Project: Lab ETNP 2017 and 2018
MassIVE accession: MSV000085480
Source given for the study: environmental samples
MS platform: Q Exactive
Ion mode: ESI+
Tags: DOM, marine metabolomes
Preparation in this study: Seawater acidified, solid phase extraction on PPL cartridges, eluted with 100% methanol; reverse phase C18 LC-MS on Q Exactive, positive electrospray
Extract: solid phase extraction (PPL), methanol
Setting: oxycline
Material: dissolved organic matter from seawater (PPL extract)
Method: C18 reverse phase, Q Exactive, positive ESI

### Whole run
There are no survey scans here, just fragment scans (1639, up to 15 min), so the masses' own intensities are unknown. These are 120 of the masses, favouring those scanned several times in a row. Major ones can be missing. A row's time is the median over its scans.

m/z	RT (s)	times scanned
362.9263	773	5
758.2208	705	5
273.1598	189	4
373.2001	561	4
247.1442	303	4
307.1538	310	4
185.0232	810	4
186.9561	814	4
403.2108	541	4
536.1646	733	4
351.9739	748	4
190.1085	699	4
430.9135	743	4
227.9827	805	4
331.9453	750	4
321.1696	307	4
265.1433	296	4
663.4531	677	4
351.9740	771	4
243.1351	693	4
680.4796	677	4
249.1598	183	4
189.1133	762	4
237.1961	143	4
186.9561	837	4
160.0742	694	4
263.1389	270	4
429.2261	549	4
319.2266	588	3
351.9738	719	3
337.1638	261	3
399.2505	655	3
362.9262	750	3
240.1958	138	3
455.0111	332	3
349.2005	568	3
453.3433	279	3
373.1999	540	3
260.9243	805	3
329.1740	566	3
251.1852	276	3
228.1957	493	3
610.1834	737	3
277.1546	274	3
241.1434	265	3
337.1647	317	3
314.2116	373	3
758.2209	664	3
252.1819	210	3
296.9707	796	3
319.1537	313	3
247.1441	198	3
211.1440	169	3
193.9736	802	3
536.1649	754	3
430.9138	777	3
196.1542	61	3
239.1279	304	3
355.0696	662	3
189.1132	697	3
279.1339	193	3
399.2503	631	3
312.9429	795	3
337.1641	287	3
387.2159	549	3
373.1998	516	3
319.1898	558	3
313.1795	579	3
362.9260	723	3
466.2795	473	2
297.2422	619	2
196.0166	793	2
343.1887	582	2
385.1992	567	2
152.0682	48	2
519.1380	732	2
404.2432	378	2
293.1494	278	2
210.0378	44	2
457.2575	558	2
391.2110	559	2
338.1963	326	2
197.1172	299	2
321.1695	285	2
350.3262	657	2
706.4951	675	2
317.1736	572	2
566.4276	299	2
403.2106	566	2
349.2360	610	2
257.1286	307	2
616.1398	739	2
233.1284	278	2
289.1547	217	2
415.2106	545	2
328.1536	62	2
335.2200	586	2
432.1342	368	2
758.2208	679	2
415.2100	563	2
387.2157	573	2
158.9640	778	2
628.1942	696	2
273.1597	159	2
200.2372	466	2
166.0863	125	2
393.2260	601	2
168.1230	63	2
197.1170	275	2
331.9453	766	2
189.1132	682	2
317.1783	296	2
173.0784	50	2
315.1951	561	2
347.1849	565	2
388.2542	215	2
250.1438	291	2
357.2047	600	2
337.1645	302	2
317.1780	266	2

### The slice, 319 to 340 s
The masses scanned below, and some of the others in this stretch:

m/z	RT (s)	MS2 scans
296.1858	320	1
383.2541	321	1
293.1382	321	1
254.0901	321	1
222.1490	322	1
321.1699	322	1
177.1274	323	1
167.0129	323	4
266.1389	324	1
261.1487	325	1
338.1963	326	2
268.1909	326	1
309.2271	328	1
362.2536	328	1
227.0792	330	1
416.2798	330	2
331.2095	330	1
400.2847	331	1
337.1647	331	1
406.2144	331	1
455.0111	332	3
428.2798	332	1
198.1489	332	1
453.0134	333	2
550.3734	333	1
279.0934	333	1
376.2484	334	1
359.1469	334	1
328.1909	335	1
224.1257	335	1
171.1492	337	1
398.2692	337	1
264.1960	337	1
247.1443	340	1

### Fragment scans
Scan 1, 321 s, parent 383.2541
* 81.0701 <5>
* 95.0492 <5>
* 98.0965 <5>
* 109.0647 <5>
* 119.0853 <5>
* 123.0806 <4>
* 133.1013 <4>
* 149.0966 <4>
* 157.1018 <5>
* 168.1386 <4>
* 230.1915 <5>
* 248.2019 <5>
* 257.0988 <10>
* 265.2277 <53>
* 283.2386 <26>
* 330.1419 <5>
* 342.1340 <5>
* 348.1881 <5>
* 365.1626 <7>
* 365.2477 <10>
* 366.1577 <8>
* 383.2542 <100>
C20H35N2O5+; most likely C20H34N2O5 as [M+H]+. No structure assigned. Confidence 0.85.
Peak formulas, by exact mass:
  383.2542 C20H35N2O5+ precursor
  283.2386 C16H31N2O2+
  265.2277 C16H29N2O+
  248.2019 C16H26NO+
  168.1386 C10H18NO+
  157.1018 C12H13+
  149.0966 C10H13O+
  133.1013 C10H13+
  123.0806 C8H11O+
  119.0853 C9H11+
  109.0647 C7H9O+
  98.0965 C6H12N+
  95.0492 C6H7O+
  81.0701 C6H9+

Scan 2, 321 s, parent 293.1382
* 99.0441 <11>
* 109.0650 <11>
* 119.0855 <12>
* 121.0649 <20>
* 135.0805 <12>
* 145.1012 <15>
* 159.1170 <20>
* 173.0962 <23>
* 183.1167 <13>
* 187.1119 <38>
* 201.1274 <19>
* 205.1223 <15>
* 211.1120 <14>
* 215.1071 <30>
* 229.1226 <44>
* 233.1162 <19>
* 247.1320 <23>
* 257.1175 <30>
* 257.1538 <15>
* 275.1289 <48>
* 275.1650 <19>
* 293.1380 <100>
The ion is C16H21O5+. Confidence 1.00.
Peak formulas, by exact mass:
  293.1380 C16H21O5+ precursor
  257.1175 C16H17O3+
  247.1320 C15H19O3+
  229.1226 C15H17O2+
  215.1071 C14H15O2+
  211.1120 C15H15O+
  205.1223 C13H17O2+
  201.1274 C14H17O+
  187.1119 C13H15O+
  183.1167 C14H15+
  173.0962 C12H13O+
  159.1170 C12H15+
  145.1012 C11H13+
  135.0805 C9H11O+
  121.0649 C8H9O+
  119.0855 C9H11+
  109.0650 C7H9O+
  99.0441 C5H7O2+

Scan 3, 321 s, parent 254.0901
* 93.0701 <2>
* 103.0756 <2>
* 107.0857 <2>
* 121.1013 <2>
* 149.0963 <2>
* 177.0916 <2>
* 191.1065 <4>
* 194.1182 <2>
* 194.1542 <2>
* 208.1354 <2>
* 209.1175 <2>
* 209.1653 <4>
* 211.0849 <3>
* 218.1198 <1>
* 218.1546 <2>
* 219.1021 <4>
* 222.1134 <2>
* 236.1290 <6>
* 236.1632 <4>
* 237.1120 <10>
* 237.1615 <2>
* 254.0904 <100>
Ion formula probably C12H13N3NaO2+.

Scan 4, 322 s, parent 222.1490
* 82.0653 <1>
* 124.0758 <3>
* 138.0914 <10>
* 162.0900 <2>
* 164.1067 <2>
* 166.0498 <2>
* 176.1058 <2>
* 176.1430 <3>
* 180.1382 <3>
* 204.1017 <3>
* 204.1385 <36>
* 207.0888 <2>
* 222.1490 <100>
The ion is C13H20NO2+. Confidence 1.00.
Peak formulas, by exact mass:
  222.1490 C13H20NO2+ precursor
  204.1385 C13H18NO+
  180.1382 C11H18NO+
  176.1430 C12H18N+
  164.1067 C10H14NO+
  138.0914 C8H12NO+
  124.0758 C7H10NO+
  82.0653 C5H8N+

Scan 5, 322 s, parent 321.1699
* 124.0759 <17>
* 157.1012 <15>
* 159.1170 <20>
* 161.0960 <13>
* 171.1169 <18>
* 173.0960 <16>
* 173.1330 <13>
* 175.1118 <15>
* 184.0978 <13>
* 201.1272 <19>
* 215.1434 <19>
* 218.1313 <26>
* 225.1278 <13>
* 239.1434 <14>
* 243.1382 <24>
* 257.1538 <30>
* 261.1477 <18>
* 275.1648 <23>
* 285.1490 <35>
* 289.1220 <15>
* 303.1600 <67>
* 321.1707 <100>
The ion is C18H25O5+. Confidence 0.99.
Peak formulas, by exact mass:
  321.1707 C18H25O5+ precursor
  303.1600 C18H23O4+
  285.1490 C18H21O3+
  275.1648 C17H23O3+
  261.1477 C16H21O3+
  257.1538 C17H21O2+
  243.1382 C16H19O2+
  239.1434 C17H19O+
  225.1278 C16H17O+
  215.1434 C15H19O+
  201.1272 C14H17O+
  175.1118 C12H15O+
  173.1330 C13H17+
  173.0960 C12H13O+
  171.1169 C13H15+
  161.0960 C11H13O+
  159.1170 C12H15+
  157.1012 C12H13+

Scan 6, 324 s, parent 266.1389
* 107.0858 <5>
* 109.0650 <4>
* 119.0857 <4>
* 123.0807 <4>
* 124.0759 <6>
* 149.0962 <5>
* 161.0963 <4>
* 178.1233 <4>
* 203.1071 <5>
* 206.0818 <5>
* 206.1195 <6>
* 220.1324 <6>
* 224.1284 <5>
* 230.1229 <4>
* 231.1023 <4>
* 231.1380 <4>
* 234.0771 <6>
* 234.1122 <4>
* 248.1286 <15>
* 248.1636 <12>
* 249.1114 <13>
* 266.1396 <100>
Ion formula probably C14H20NO4+. Confidence 0.75.
Peak formulas, by exact mass:
  266.1396 C14H20NO4+ precursor
  249.1114 C14H17O4+
  248.1286 C14H18NO3+
  234.1122 C13H16NO3+
  231.1023 C14H15O3+
  224.1284 C12H18NO3+
  220.1324 C13H18NO2+
  206.0818 C11H12NO3+
  203.1071 C13H15O2+
  178.1233 C11H16NO+
  161.0963 C11H13O+
  149.0962 C10H13O+
  124.0759 C7H10NO+
  123.0807 C8H11O+
  119.0857 C9H11+
  109.0650 C7H9O+
  107.0858 C8H11+

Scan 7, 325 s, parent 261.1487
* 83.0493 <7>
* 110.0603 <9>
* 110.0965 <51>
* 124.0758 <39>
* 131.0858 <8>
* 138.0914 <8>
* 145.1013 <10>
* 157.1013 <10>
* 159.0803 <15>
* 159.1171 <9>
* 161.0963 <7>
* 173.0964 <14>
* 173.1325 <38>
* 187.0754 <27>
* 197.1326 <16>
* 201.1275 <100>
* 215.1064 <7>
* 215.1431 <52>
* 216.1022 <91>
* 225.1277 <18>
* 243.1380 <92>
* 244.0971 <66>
Neutral losses: H2O to 243.1380, 2 H2O to 225.1277, CH2O2 to 215.1431, C2H4O2 to 201.1275. By mass alone: 173.1325 C13H17+, 159.1171 C12H15+, 157.1013 C12H13+, 145.1013 C11H13+, 138.0914 C8H12NO+, 131.0858 C10H11+, 124.0758 C7H10NO+, 110.0965 C7H12N+, 110.0603 C6H8NO+, 83.0493 C5H7O+.

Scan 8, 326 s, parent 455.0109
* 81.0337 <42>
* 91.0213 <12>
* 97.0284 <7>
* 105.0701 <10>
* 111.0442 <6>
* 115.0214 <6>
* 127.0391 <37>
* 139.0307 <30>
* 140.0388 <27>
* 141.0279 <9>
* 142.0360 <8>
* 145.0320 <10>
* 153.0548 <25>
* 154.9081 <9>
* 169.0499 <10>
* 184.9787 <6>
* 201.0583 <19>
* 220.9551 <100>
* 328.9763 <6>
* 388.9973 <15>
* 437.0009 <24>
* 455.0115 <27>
Neutral losses: H2O to 437.0009. By mass alone: 153.0548 C8H9O3+, 127.0391 C6H7O3+, 111.0442 C6H7O2+, 105.0701 C8H9+, 97.0284 C5H5O2+, 81.0337 C5H5O+.

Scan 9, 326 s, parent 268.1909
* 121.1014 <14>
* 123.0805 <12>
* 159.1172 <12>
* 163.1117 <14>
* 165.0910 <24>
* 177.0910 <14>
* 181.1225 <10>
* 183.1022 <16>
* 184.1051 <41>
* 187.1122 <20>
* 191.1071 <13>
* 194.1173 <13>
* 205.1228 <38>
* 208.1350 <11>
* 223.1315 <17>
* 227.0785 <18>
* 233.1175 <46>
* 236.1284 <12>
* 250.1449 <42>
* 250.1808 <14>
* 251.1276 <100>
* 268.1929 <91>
Neutral losses: H2O to 250.1808. By mass alone: 163.1117 C11H15O+, 123.0805 C8H11O+, 121.1014 C9H13+.

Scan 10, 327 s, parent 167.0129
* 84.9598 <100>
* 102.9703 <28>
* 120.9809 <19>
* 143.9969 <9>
Reads as inorganic or metal-containing ion. Confidence 0.80.

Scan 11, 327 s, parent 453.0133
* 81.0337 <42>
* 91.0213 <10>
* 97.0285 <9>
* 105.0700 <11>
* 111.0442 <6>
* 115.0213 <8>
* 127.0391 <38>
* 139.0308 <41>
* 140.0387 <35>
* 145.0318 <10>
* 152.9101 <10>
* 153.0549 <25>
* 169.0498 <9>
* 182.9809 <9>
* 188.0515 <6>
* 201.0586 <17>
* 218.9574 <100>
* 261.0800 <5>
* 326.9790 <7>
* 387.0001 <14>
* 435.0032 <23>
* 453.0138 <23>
Neutral losses: H2O to 435.0032. By mass alone: 169.0498 C8H9O4+, 153.0549 C8H9O3+, 127.0391 C6H7O3+, 111.0442 C6H7O2+, 105.0700 C8H9+, 97.0285 C5H5O2+, 81.0337 C5H5O+.

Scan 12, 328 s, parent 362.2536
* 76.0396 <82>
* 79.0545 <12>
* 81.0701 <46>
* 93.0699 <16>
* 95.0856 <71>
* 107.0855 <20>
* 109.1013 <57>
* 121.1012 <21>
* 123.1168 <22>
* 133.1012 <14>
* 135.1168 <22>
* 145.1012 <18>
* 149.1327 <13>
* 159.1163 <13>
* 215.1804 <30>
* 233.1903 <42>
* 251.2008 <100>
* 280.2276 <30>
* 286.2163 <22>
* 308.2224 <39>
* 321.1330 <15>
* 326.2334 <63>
C18H36NO6+; most likely C18H35NO6 as [M+H]+. No structure assigned. Confidence 0.98. Class: Carboxylic acids and derivatives.
Peak formulas, by exact mass:
  326.2334 C18H32NO4+
  308.2224 C18H30NO3+
  280.2276 C17H30NO2+
  251.2008 C16H27O2+
  233.1903 C16H25O+
  215.1804 C16H23+
  159.1163 C12H15+
  149.1327 C11H17+
  145.1012 C11H13+
  135.1168 C10H15+
  133.1012 C10H13+
  123.1168 C9H15+
  121.1012 C9H13+
  109.1013 C8H13+
  107.0855 C8H11+
  95.0856 C7H11+
  93.0699 C7H9+
  81.0701 C6H9+
  79.0545 C6H7+
  76.0396 C2H6NO2+
Possible structures for C18H35NO6 [M+H]+ (probability):
  O=C(O)CNC(=O)CCCCCCCC(O)C(O)CCCCCCO (in silico): 0.16
  something else: 0.84

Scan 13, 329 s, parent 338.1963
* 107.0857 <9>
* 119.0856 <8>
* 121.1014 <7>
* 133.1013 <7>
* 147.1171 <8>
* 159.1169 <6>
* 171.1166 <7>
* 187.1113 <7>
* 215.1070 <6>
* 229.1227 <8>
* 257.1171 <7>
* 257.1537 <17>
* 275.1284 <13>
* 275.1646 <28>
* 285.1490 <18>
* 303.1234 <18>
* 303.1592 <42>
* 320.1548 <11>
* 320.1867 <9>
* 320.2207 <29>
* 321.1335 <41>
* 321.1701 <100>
Neutral losses: NH3 to 321.1701, H2O + NH3 to 303.1592. By mass alone: 171.1166 C13H15+, 159.1169 C12H15+, 147.1171 C11H15+, 133.1013 C10H13+, 121.1014 C9H13+, 119.0856 C9H11+, 107.0857 C8H11+.

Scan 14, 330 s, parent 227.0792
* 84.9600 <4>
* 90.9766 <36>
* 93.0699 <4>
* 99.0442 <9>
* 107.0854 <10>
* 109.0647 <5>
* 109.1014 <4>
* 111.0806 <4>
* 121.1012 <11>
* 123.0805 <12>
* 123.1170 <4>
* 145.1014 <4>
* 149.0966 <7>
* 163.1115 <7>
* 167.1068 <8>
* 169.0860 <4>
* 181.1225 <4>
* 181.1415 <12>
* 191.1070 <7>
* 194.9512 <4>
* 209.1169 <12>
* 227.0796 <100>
The ion is C11H12N2NaO2+. A better scan would help confirm this.

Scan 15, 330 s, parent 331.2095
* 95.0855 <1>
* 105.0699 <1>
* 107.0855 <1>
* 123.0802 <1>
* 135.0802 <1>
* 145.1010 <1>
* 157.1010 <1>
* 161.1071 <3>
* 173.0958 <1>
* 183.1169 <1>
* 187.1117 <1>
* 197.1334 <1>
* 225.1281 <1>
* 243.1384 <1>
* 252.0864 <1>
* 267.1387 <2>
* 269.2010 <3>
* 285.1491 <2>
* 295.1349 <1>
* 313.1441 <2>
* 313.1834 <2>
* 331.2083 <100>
Ion formula probably C15H32NaO6+. Another ion of the same compound would help confirm this.

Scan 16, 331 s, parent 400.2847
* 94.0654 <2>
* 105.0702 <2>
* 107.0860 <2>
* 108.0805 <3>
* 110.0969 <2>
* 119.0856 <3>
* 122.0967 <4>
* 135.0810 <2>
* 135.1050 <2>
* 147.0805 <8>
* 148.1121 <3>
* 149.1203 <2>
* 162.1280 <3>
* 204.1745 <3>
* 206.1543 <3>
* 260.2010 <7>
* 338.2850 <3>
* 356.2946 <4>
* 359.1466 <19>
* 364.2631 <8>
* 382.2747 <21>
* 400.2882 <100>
Neutral losses: H2O to 382.2747, 2 H2O to 364.2631, CO2 to 356.2946. By mass alone: 162.1280 C11H16N+, 148.1121 C10H14N+, 135.0810 C9H11O+, 122.0967 C8H12N+, 119.0856 C9H11+, 110.0969 C7H12N+, 108.0805 C7H10N+, 107.0860 C8H11+, 105.0702 C8H9+, 94.0654 C6H8N+.

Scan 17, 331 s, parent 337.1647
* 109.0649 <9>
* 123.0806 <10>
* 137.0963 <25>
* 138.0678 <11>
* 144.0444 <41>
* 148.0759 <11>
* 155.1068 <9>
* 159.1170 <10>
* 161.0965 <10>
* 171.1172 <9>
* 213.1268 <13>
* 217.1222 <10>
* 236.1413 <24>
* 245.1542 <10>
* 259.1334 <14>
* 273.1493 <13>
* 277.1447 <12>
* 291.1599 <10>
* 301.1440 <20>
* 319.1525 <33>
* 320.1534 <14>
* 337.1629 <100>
C18H25O6+; most likely C18H24O6 as [M+H]+. No structure assigned. Confidence 0.77.
Peak formulas, by exact mass:
  337.1629 C18H25O6+ precursor
  301.1440 C18H21O4+
  291.1599 C17H23O4+
  273.1493 C17H21O3+
  259.1334 C16H19O3+
  245.1542 C16H21O2+
  236.1413 C14H20O3+•
  217.1222 C14H17O2+
  213.1268 C15H17O+
  171.1172 C13H15+
  161.0965 C11H13O+
  159.1170 C12H15+
  155.1068 C9H15O2+
  138.0678 C8H10O2+•
  137.0963 C9H13O+
  123.0806 C8H11O+
  109.0649 C7H9O+

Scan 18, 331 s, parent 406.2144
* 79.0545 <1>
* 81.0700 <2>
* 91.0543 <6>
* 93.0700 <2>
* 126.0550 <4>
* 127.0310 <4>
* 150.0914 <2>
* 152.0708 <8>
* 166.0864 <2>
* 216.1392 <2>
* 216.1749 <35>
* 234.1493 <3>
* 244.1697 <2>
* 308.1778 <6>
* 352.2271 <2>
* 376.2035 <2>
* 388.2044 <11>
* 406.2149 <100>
Tentatively halichlorine, CC1C=CC(O)C=C(Cl)CCOC(=O)C2=CCC3CCCC4(CCCC14)N3C2 or a related isomer (C23H32ClNO3, [M+H]+). Confidence 0.51.
Peak formulas, by exact mass:
  406.2149 C23H33ClNO3+ precursor
  388.2044 C23H31ClNO2+
  376.2035 C22H31ClNO2+
  352.2271 C23H30NO2+
  308.1778 C18H27ClNO+
  244.1697 C16H22NO+
  234.1493 C14H20NO2+
  216.1749 C15H22N+
  216.1392 C14H18NO+
  166.0864 C9H12NO2+
  152.0708 C8H10NO2+
  150.0914 C9H12NO+
  127.0310 C7H8Cl+
  126.0550 C6H8NO2+
  93.0700 C7H9+
  91.0543 C7H7+
  81.0700 C6H9+
  79.0545 C6H7+
Possible structures for C23H32ClNO3 [M+H]+ (probability):
  halichlorine, CC1C=CC(O)C=C(Cl)CCOC(=O)C2=CCC3CCCC4(CCCC14)N3C2: 0.27
  something else: 0.73

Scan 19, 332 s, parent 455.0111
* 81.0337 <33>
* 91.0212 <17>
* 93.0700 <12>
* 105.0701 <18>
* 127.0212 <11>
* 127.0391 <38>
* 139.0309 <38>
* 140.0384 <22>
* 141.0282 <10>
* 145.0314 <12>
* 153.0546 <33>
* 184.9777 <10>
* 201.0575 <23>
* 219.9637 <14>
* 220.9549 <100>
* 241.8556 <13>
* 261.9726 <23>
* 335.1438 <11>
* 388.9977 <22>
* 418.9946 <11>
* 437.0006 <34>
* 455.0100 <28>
Neutral losses: H2O to 437.0006. By mass alone: 153.0546 C8H9O3+, 127.0391 C6H7O3+, 105.0701 C8H9+, 93.0700 C7H9+, 81.0337 C5H5O+.

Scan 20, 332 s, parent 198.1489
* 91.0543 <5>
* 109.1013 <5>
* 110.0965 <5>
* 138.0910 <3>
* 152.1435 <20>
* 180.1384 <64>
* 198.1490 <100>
The ion is C11H20NO2+. Confidence 1.00.
Peak formulas, by exact mass:
  198.1490 C11H20NO2+ precursor
  180.1384 C11H18NO+
  152.1435 C10H18N+
  138.0910 C8H12NO+
  110.0965 C7H12N+
  109.1013 C8H13+
  91.0543 C7H7+

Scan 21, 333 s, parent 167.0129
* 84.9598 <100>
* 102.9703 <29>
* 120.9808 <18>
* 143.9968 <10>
Reads as inorganic or metal-containing ion. Confidence 0.80.

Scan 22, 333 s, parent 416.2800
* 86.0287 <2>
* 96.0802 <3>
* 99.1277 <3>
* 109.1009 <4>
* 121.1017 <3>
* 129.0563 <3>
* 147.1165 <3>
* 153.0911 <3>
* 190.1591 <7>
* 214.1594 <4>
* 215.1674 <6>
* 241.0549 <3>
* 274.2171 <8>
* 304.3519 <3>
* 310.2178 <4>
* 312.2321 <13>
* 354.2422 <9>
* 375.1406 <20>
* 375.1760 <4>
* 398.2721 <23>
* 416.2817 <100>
C25H38NO4+; most likely C25H37NO4 as [M+H]+. No structure assigned. Confidence 0.79.
Peak formulas, by exact mass:
  416.2817 C25H38NO4+ precursor
  354.2422 C23H32NO2+
  312.2321 C21H30NO+
  310.2178 C21H28NO+
  274.2171 C18H28NO+
  215.1674 C15H21N+•
  214.1594 C15H20N+
  190.1591 C13H20N+
  153.0911 C9H13O2+
  147.1165 C11H15+
  121.1017 C9H13+
  109.1009 C8H13+
  96.0802 C6H10N+
Possible structures for C25H37NO4 [M+H]+ (probability):
  Salmeterol, OCc1cc(C(O)CNCCCCCCOCCCCc2ccccc2)ccc1O: 0.34
  something else: 0.66

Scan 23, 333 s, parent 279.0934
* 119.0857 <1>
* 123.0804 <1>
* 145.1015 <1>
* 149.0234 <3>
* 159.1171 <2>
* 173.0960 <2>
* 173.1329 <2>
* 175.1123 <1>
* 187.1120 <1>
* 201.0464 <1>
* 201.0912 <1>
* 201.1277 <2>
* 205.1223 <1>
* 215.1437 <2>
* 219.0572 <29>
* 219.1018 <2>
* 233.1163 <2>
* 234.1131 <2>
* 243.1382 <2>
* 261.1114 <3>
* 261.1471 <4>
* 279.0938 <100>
The ion is C18H16OP+. A better scan would help confirm this.

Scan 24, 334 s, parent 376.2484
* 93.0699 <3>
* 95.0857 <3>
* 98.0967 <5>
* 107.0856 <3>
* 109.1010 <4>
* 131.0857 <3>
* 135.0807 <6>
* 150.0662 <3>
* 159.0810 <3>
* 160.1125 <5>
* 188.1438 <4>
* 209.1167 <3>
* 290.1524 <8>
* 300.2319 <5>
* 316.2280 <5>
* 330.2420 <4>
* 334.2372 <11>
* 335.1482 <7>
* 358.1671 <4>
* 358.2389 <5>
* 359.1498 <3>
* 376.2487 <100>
C22H34NO4+; most likely C22H33NO4 as [M+H]+. No structure assigned. Confidence 0.75.
Peak formulas, by exact mass:
  376.2487 C22H34NO4+ precursor
  358.2389 C22H32NO3+
  334.2372 C20H32NO3+
  330.2420 C21H32NO2+
  316.2280 C20H30NO2+
  300.2319 C20H30NO+
  290.1524 C17H22O4+•
  209.1167 C12H17O3+
  188.1438 C13H18N+
  160.1125 C11H14N+
  159.0810 C11H11O+
  135.0807 C9H11O+
  131.0857 C10H11+
  109.1010 C8H13+
  107.0856 C8H11+
  98.0967 C6H12N+
  95.0857 C7H11+
  93.0699 C7H9+

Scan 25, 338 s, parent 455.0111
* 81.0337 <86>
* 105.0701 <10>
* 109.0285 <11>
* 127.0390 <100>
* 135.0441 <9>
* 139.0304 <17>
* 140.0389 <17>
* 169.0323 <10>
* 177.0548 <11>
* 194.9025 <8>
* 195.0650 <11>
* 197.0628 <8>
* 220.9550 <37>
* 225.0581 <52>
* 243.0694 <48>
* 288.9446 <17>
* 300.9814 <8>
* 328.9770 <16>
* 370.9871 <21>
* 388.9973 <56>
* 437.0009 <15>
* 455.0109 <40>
Neutral losses: H2O to 437.0009. By mass alone: 127.0390 C6H7O3+, 109.0285 C6H5O2+, 105.0701 C8H9+, 81.0337 C5H5O+.

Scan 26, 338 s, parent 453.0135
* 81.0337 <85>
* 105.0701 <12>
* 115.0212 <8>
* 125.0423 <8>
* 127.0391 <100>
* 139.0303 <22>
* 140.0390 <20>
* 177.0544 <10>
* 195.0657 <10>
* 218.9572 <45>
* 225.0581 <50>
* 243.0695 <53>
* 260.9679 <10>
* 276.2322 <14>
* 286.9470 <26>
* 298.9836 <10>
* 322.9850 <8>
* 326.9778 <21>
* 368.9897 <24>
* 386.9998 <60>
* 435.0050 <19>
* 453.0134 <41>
By mass alone: 127.0391 C6H7O3+, 105.0701 C8H9+, 81.0337 C5H5O+.

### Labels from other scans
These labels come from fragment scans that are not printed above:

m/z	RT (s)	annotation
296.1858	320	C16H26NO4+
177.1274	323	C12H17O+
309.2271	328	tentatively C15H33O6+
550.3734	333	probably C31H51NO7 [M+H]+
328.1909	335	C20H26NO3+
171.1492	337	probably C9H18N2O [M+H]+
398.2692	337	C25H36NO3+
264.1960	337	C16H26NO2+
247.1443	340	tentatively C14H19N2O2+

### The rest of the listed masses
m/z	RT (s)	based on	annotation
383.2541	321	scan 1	probably C20H34N2O5 [M+H]+
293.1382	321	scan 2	C16H21O5+
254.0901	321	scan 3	tentatively C12H13N3NaO2+
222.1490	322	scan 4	C13H20NO2+
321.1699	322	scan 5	C18H25O5+
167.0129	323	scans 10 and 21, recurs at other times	probably an inorganic or metal-containing ion (perhaps background, or a peak's tail)
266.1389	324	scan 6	tentatively C14H20NO4+
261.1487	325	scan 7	no label
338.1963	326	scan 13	no label
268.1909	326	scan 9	no label
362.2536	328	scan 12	probably C18H35NO6 [M+H]+
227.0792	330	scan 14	probably C11H12N2NaO2+
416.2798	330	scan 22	probably C25H37NO4 [M+H]+
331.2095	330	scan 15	tentatively C15H32NaO6+
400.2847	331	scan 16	no label
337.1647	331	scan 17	probably C18H24O6 [M+H]+
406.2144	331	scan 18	tentatively halichlorine or an isomer, C23H32ClNO3 [M+H]+
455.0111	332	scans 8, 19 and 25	no label
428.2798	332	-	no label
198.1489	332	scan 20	C11H20NO2+
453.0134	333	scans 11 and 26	no label
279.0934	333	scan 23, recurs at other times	probably C18H16OP+ (perhaps background, or a peak's tail)
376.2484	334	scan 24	probably C22H33NO4 [M+H]+
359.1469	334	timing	probably [M+Na]+ of the molecule that gives 337.1647 (C18H24O6)
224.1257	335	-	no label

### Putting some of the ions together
- At 331 s, 2 masses probably come from one molecule, C18H24O6: 337.1647 [M+H]+ and 359.1469 [M+Na]+.